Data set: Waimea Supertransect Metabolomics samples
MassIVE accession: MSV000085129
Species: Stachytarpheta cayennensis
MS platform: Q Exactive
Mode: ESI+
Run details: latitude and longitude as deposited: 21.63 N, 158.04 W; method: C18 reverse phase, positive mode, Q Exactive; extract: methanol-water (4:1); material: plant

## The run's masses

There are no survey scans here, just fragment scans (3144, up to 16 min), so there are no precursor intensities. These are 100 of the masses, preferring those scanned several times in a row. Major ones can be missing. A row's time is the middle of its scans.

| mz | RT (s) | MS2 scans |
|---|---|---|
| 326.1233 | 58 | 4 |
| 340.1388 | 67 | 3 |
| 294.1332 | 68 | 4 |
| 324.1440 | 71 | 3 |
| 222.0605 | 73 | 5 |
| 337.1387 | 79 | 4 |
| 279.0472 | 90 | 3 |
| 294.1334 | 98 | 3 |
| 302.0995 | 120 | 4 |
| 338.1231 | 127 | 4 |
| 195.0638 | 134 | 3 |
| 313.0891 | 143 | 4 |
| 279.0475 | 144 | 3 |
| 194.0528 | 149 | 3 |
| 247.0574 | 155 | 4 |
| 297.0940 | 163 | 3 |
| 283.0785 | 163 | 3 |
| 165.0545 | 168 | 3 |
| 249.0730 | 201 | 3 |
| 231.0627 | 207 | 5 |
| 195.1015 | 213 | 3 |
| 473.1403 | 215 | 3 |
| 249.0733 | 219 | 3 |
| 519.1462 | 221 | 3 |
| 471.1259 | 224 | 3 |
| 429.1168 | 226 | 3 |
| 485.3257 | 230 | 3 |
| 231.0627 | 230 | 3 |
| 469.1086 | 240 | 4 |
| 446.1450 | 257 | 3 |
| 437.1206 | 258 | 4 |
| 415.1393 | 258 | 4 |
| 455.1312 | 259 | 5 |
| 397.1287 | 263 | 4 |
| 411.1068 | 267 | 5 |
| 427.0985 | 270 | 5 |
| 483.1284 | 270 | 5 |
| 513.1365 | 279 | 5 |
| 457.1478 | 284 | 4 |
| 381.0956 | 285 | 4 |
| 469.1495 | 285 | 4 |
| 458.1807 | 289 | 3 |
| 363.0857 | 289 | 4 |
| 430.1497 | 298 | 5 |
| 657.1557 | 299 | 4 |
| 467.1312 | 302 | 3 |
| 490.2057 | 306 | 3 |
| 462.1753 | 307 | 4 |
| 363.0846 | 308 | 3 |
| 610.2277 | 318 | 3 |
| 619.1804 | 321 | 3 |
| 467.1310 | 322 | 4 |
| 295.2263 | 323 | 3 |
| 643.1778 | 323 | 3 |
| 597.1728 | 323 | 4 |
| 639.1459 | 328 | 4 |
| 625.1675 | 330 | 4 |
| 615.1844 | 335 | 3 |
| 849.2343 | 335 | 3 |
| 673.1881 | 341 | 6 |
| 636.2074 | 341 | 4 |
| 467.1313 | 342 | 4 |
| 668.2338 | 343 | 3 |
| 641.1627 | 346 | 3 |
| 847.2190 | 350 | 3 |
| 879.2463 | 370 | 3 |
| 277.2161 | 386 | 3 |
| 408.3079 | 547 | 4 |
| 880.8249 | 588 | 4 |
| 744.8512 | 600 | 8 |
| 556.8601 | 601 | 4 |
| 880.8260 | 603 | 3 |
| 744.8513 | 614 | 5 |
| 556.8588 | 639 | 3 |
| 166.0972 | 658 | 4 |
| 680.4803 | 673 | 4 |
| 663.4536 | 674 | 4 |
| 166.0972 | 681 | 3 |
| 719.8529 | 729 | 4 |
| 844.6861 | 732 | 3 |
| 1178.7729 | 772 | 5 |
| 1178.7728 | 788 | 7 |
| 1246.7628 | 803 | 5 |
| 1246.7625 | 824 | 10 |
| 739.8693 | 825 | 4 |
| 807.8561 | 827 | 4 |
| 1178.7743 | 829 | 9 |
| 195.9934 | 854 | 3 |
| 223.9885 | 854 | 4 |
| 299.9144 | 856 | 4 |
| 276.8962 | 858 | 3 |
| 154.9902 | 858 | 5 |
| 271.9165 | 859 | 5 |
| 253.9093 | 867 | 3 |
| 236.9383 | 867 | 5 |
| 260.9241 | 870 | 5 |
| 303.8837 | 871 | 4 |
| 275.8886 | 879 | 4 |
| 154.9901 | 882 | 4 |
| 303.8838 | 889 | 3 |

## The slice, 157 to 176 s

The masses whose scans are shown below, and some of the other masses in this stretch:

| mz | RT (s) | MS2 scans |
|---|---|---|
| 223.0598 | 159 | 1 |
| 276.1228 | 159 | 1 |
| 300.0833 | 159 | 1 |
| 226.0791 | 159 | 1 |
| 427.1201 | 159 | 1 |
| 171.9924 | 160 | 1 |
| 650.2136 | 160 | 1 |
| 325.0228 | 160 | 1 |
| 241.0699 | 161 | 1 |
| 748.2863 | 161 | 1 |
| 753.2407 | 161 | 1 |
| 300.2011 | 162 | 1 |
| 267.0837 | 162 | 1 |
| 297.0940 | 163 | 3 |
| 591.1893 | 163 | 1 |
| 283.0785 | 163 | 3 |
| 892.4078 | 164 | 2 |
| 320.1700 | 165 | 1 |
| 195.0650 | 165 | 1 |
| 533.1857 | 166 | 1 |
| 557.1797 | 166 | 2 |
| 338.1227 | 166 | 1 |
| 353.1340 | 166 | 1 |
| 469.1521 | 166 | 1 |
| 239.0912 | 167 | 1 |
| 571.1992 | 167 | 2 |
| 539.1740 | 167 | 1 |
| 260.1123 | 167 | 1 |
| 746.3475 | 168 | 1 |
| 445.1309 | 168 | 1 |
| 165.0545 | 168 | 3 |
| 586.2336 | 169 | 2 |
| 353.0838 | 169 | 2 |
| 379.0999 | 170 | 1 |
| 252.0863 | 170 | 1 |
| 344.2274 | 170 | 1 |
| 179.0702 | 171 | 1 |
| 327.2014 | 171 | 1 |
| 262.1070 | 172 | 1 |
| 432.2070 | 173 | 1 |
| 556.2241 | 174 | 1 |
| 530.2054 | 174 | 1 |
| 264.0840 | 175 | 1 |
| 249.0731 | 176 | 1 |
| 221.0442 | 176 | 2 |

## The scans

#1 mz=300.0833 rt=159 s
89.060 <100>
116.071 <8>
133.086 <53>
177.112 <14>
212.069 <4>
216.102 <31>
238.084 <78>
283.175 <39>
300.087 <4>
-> Small ions: 133.086 C6H13O3+, 116.071 C5H10NO2+, 89.060 C4H9O2+. Formula candidates: C9H19NO8P+, score 0.11.

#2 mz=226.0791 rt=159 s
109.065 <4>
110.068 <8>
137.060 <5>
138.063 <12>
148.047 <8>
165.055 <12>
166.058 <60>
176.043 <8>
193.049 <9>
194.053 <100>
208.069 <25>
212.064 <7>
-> Composition C11H13O5+; not identified further. What was isolated is the M+1 isotope of that ion.

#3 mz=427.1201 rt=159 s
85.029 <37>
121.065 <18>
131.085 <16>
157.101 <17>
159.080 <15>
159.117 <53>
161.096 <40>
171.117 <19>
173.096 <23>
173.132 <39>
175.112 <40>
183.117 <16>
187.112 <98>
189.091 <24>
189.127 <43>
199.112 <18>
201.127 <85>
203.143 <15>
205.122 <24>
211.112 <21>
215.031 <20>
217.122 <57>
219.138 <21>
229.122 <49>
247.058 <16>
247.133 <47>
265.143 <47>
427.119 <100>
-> Losses from the precursor: C6H12O6 to 247.058. Small ions: 173.132 C13H17+, 171.117 C13H15+, 159.117 C12H15+, 157.101 C12H13+, 131.085 C10H11+, 121.065 C8H9O+, 85.029 C4H5O2+.

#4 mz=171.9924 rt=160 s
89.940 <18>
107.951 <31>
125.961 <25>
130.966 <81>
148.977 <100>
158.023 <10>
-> Reads as inorganic or metal-containing ion. (p = 0.80)

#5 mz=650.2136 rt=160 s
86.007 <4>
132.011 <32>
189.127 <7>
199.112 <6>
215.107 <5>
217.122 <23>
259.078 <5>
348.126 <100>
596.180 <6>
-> Formula candidates: C31H37N3NaO9S+, score 0.13.

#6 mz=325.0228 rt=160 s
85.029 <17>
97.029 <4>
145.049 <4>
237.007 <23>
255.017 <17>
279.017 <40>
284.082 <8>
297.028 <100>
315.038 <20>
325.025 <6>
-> Losses from the precursor: CO to 297.028, CH2O2 to 279.017. Formula candidates: C10H13O10S+, score 0.65. Under C10H13O10S+: peaks explained: 297.028 C9H13O9S+, 279.017 C9H11O8S+, 255.017 C7H11O8S+, 237.007 C7H9O7S+, 145.049 C6H9O4+, 97.029 C5H5O2+, 85.029 C4H5O2+.

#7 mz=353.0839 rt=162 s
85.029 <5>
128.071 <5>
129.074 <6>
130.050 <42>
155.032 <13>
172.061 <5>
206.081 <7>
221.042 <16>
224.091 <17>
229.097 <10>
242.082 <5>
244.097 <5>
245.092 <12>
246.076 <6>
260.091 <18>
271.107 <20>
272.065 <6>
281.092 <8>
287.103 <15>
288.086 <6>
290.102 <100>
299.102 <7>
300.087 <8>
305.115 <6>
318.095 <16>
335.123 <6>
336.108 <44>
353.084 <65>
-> Losses from the precursor: C5H8O4 to 221.042. Small ions: 130.050 C5H8NO3+, 128.071 C6H10NO2+, 85.029 C4H5O2+.

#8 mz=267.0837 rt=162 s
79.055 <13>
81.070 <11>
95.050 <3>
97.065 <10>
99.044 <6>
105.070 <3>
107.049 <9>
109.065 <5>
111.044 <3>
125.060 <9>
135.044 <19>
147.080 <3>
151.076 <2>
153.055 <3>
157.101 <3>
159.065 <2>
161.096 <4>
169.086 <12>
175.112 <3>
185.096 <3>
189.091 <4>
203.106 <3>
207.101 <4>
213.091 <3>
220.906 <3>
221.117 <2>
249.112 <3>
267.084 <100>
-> Tentative composition C11H16NaO6+. (p = 0.57).
Chance of each structure for C11H16O6 [M+Na]+: tensyuic acid F, C=C(C(=O)O)C(CCCC(=O)OCC)C(=O)O, p=21%; tensyuic acid A, C=C(C(=O)O)C(CCCC(=O)OC)C(=O)OC, p=5%; other, p=74%
Peak formulas, by exact mass: 79.055 C6H7+; 81.070 C6H9+; 95.050 C6H7O+; 97.065 C6H9O+; 99.044 C5H7O2+; 105.070 C8H9+; 107.049 C7H7O+; 109.065 C7H9O+; 111.044 C6H7O2+; 125.060 C7H9O2+; 135.044 C8H7O2+; 147.080 C10H11O+; 151.076 C9H11O2+; 153.055 C8H9O3+; 159.065 C7H11O4+; 169.086 C9H13O3+; 267.084 C11H16NaO6+ (precursor)

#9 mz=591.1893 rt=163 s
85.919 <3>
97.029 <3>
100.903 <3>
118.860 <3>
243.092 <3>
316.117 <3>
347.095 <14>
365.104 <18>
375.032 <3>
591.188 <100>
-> Tentative composition C23H36NaO16+.

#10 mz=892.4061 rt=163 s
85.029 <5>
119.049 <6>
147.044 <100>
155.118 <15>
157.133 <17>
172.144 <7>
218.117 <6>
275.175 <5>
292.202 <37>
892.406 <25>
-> Tentative composition C43H62N3O17+. (p = 0.68).
Peak formulas, by exact mass: 85.029 C4H5O2+; 119.049 C8H7O+; 147.044 C9H7O2+; 155.118 C8H15N2O+; 157.133 C8H17N2O+; 172.144 C8H18N3O+; 218.117 C13H16NO2+; 275.175 C16H23N2O2+; 292.202 C16H26N3O2+; 892.406 C43H62N3O17+ (precursor)

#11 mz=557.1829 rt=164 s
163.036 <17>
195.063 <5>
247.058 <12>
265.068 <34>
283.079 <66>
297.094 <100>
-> Tentative composition C23H34NaO14+. (p = 0.50).
Peak formulas, by exact mass: 163.036 C7H8NaO3+; 195.063 C8H12NaO4+; 247.058 C11H12NaO5+; 265.068 C11H14NaO6+; 283.079 C11H16NaO7+; 297.094 C12H18NaO7+

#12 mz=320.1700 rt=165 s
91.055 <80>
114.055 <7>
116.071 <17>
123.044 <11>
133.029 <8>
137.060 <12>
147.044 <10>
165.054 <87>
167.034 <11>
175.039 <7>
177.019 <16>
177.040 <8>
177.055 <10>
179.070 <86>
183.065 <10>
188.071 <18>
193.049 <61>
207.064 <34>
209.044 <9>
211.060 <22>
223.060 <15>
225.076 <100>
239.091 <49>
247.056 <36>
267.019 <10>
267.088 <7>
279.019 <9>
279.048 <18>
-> Tentative composition C14H26NO7+. This ion alone may not settle the call. (p = 0.51).
Peak formulas, by exact mass: 91.055 C7H7+; 123.044 C7H7O2+; 133.029 C8H5O2+; 137.060 C8H9O2+; 147.044 C9H7O2+; 165.054 C9H9O3+; 167.034 C8H7O4+; 175.039 C10H7O3+; 177.040 C6H9O6+; 188.071 C11H10NO2+; 225.076 C11H13O5+; 239.091 C12H15O5+

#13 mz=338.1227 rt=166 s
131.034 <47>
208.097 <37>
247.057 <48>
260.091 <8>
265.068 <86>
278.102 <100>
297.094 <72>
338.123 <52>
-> Tentative composition C16H20NO7+.

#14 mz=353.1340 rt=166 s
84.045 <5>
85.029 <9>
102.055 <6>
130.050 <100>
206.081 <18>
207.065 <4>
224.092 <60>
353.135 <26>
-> Tentative composition C16H21N2O7+. This scan alone may not settle the call. (p = 0.75).
Peak formulas, by exact mass: 84.045 C4H6NO+; 85.029 C4H5O2+; 102.055 C4H8NO2+; 130.050 C5H8NO3+; 206.081 C11H12NO3+; 207.065 C11H11O4+; 224.092 C11H14NO4+; 353.135 C16H21N2O7+ (precursor)

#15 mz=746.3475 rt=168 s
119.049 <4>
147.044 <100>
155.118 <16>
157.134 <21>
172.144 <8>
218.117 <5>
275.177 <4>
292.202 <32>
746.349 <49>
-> Tentative composition C37H52N3O13+. (p = 0.58).
Peak formulas, by exact mass: 119.049 C8H7O+; 147.044 C9H7O2+; 155.118 C8H15N2O+; 157.134 C8H17N2O+; 172.144 C8H18N3O+; 292.202 C16H26N3O2+; 746.349 C37H52N3O13+ (precursor)

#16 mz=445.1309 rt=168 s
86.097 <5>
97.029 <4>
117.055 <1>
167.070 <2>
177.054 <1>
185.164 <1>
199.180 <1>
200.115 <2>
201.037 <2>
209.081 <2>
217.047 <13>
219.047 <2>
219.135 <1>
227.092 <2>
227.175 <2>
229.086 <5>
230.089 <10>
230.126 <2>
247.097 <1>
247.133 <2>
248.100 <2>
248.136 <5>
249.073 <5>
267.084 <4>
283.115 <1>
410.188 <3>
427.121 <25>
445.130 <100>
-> Losses from the precursor: H2O to 427.121. Small ions: 97.029 C5H5O2+, 86.097 C5H12N+.

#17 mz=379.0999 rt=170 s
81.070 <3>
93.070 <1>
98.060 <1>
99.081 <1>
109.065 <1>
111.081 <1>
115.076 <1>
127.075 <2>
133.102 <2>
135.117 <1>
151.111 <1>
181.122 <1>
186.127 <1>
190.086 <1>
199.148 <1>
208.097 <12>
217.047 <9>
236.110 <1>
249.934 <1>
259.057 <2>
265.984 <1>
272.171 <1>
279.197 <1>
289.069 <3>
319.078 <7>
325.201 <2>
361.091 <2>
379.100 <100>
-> Tentative composition C16H20NaO9+. (p = 0.59).
Peak formulas, by exact mass: 81.070 C6H9+; 93.070 C7H9+; 99.081 C6H11O+; 109.065 C7H9O+; 111.081 C7H11O+; 115.076 C6H11O2+; 127.075 C7H11O2+; 133.102 C10H13+; 135.117 C10H15+; 151.111 C10H15O+; 181.122 C11H17O2+; 217.047 C10H10NaO4+; 259.057 C12H12NaO5+; 289.069 C13H14NaO6+; 361.091 C16H18NaO8+; 379.100 C16H20NaO9+ (precursor)

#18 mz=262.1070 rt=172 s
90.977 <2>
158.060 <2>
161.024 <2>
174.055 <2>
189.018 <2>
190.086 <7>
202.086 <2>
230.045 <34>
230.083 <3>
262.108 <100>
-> Likely calcium adduct ion: CaC8H20N3O4+. (p = 0.64)

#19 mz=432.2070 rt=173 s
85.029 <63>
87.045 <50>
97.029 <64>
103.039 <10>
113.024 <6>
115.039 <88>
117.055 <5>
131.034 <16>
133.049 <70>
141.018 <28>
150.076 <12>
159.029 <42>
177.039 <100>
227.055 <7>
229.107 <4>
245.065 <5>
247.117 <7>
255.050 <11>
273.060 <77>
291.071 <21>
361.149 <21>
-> C16H34NO12+; most likely C16H30O12 as [M+NH4]+. No structure assigned. (p = 0.74).
Peak formulas, by exact mass: 85.029 C4H5O2+; 87.045 C4H7O2+; 97.029 C5H5O2+; 103.039 C4H7O3+; 113.024 C5H5O3+; 115.039 C5H7O3+; 117.055 C5H9O3+; 131.034 C5H7O4+; 133.049 C5H9O4+; 141.018 C6H5O4+; 150.076 C5H12NO4+; 159.029 C6H7O5+; 177.039 C6H9O6+; 227.055 C10H11O6+; 229.107 C11H17O5+

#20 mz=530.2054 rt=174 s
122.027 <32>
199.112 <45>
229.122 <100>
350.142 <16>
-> C24H36NO10S+; most likely C24H35NO10S as [M+H]+. No structure assigned. (p = 0.86). Likely class: Organooxygen compounds.
Peak formulas, by exact mass: 122.027 C3H8NO2S+; 199.112 C14H15O+; 229.122 C15H17O2+; 350.142 C18H24NO4S+

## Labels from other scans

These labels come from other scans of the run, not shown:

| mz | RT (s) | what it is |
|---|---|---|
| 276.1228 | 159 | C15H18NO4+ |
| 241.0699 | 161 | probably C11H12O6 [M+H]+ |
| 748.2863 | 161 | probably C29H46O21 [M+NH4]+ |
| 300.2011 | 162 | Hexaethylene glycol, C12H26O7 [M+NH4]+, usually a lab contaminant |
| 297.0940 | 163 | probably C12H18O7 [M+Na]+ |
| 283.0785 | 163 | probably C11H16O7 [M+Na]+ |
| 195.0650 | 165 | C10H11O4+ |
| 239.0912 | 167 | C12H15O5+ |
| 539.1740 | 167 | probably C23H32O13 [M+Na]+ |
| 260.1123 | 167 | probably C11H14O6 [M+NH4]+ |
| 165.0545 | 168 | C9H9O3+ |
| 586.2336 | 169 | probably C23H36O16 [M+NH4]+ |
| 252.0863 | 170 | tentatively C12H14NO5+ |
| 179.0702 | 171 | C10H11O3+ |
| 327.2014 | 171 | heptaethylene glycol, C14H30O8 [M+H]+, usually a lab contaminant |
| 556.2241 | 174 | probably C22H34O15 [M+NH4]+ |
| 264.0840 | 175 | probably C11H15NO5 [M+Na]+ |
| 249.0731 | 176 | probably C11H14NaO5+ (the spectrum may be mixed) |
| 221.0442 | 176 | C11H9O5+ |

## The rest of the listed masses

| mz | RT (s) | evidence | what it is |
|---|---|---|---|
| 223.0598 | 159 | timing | probably [M+H-H2O]+ of the molecule that gives 241.0699 (C11H12O6) |
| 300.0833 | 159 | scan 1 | not assigned |
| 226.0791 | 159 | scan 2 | perhaps an isotope peak of C11H13O5+ |
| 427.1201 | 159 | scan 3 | not assigned |
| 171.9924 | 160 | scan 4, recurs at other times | probably an inorganic or metal-containing ion (perhaps background, or a peak's tail) |
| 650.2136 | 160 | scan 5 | not assigned |
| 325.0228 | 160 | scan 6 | not assigned |
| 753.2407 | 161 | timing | probably [M+Na]+ of the molecule that gives 748.2863 (C29H46O21) |
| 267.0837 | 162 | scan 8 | tentatively C11H16NaO6+ |
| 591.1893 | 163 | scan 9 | tentatively C23H36NaO16+ |
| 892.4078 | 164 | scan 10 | tentatively C43H62N3O17+ |
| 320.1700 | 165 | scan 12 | tentatively C14H26NO7+ |
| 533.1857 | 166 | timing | probably [M+H-2H2O]+ of the molecule that gives 586.2336 (C23H36O16) |
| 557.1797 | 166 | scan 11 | tentatively C23H34NaO14+ |
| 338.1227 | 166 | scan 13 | tentatively C16H20NO7+ |
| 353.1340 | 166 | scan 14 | tentatively C16H21N2O7+ |
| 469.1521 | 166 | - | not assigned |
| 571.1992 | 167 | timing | probably [2M+Na]+ of the molecule that gives 297.0940 (C12H18O7) |
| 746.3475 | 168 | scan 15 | tentatively C37H52N3O13+ |
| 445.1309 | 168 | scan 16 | not assigned |
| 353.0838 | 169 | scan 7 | not assigned |
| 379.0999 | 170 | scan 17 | tentatively C16H20NaO9+ |
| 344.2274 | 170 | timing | probably [M+NH4]+ of the molecule that gives 327.2014 (heptaethylene glycol), usually a lab contaminant |
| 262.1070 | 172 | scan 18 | probably a calcium adduct ion |
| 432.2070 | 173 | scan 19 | probably C16H30O12 [M+NH4]+ |
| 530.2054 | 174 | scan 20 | probably C24H35NO10S [M+H]+ |

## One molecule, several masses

- At 161 s, 2 masses probably come from one molecule, C11H12O6: 241.0699 [M+H]+ and 223.0598 [M+H-H2O]+.
- At 161 s, 2 masses probably come from one molecule, C29H46O21: 748.2863 [M+NH4]+ and 753.2407 [M+Na]+.
- At 163 s, 2 masses probably come from one molecule, C12H18O7: 297.0940 [M+Na]+ and 571.1992 [2M+Na]+.
- At 169 s, 2 masses probably come from one molecule, C23H36O16: 586.2336 [M+NH4]+ and 533.1857 [M+H-2H2O]+.
- At 171 s, 2 masses probably come from one molecule, heptaethylene glycol (C14H30O8), usually a lab contaminant: 327.2014 [M+H]+ and 344.2274 [M+NH4]+.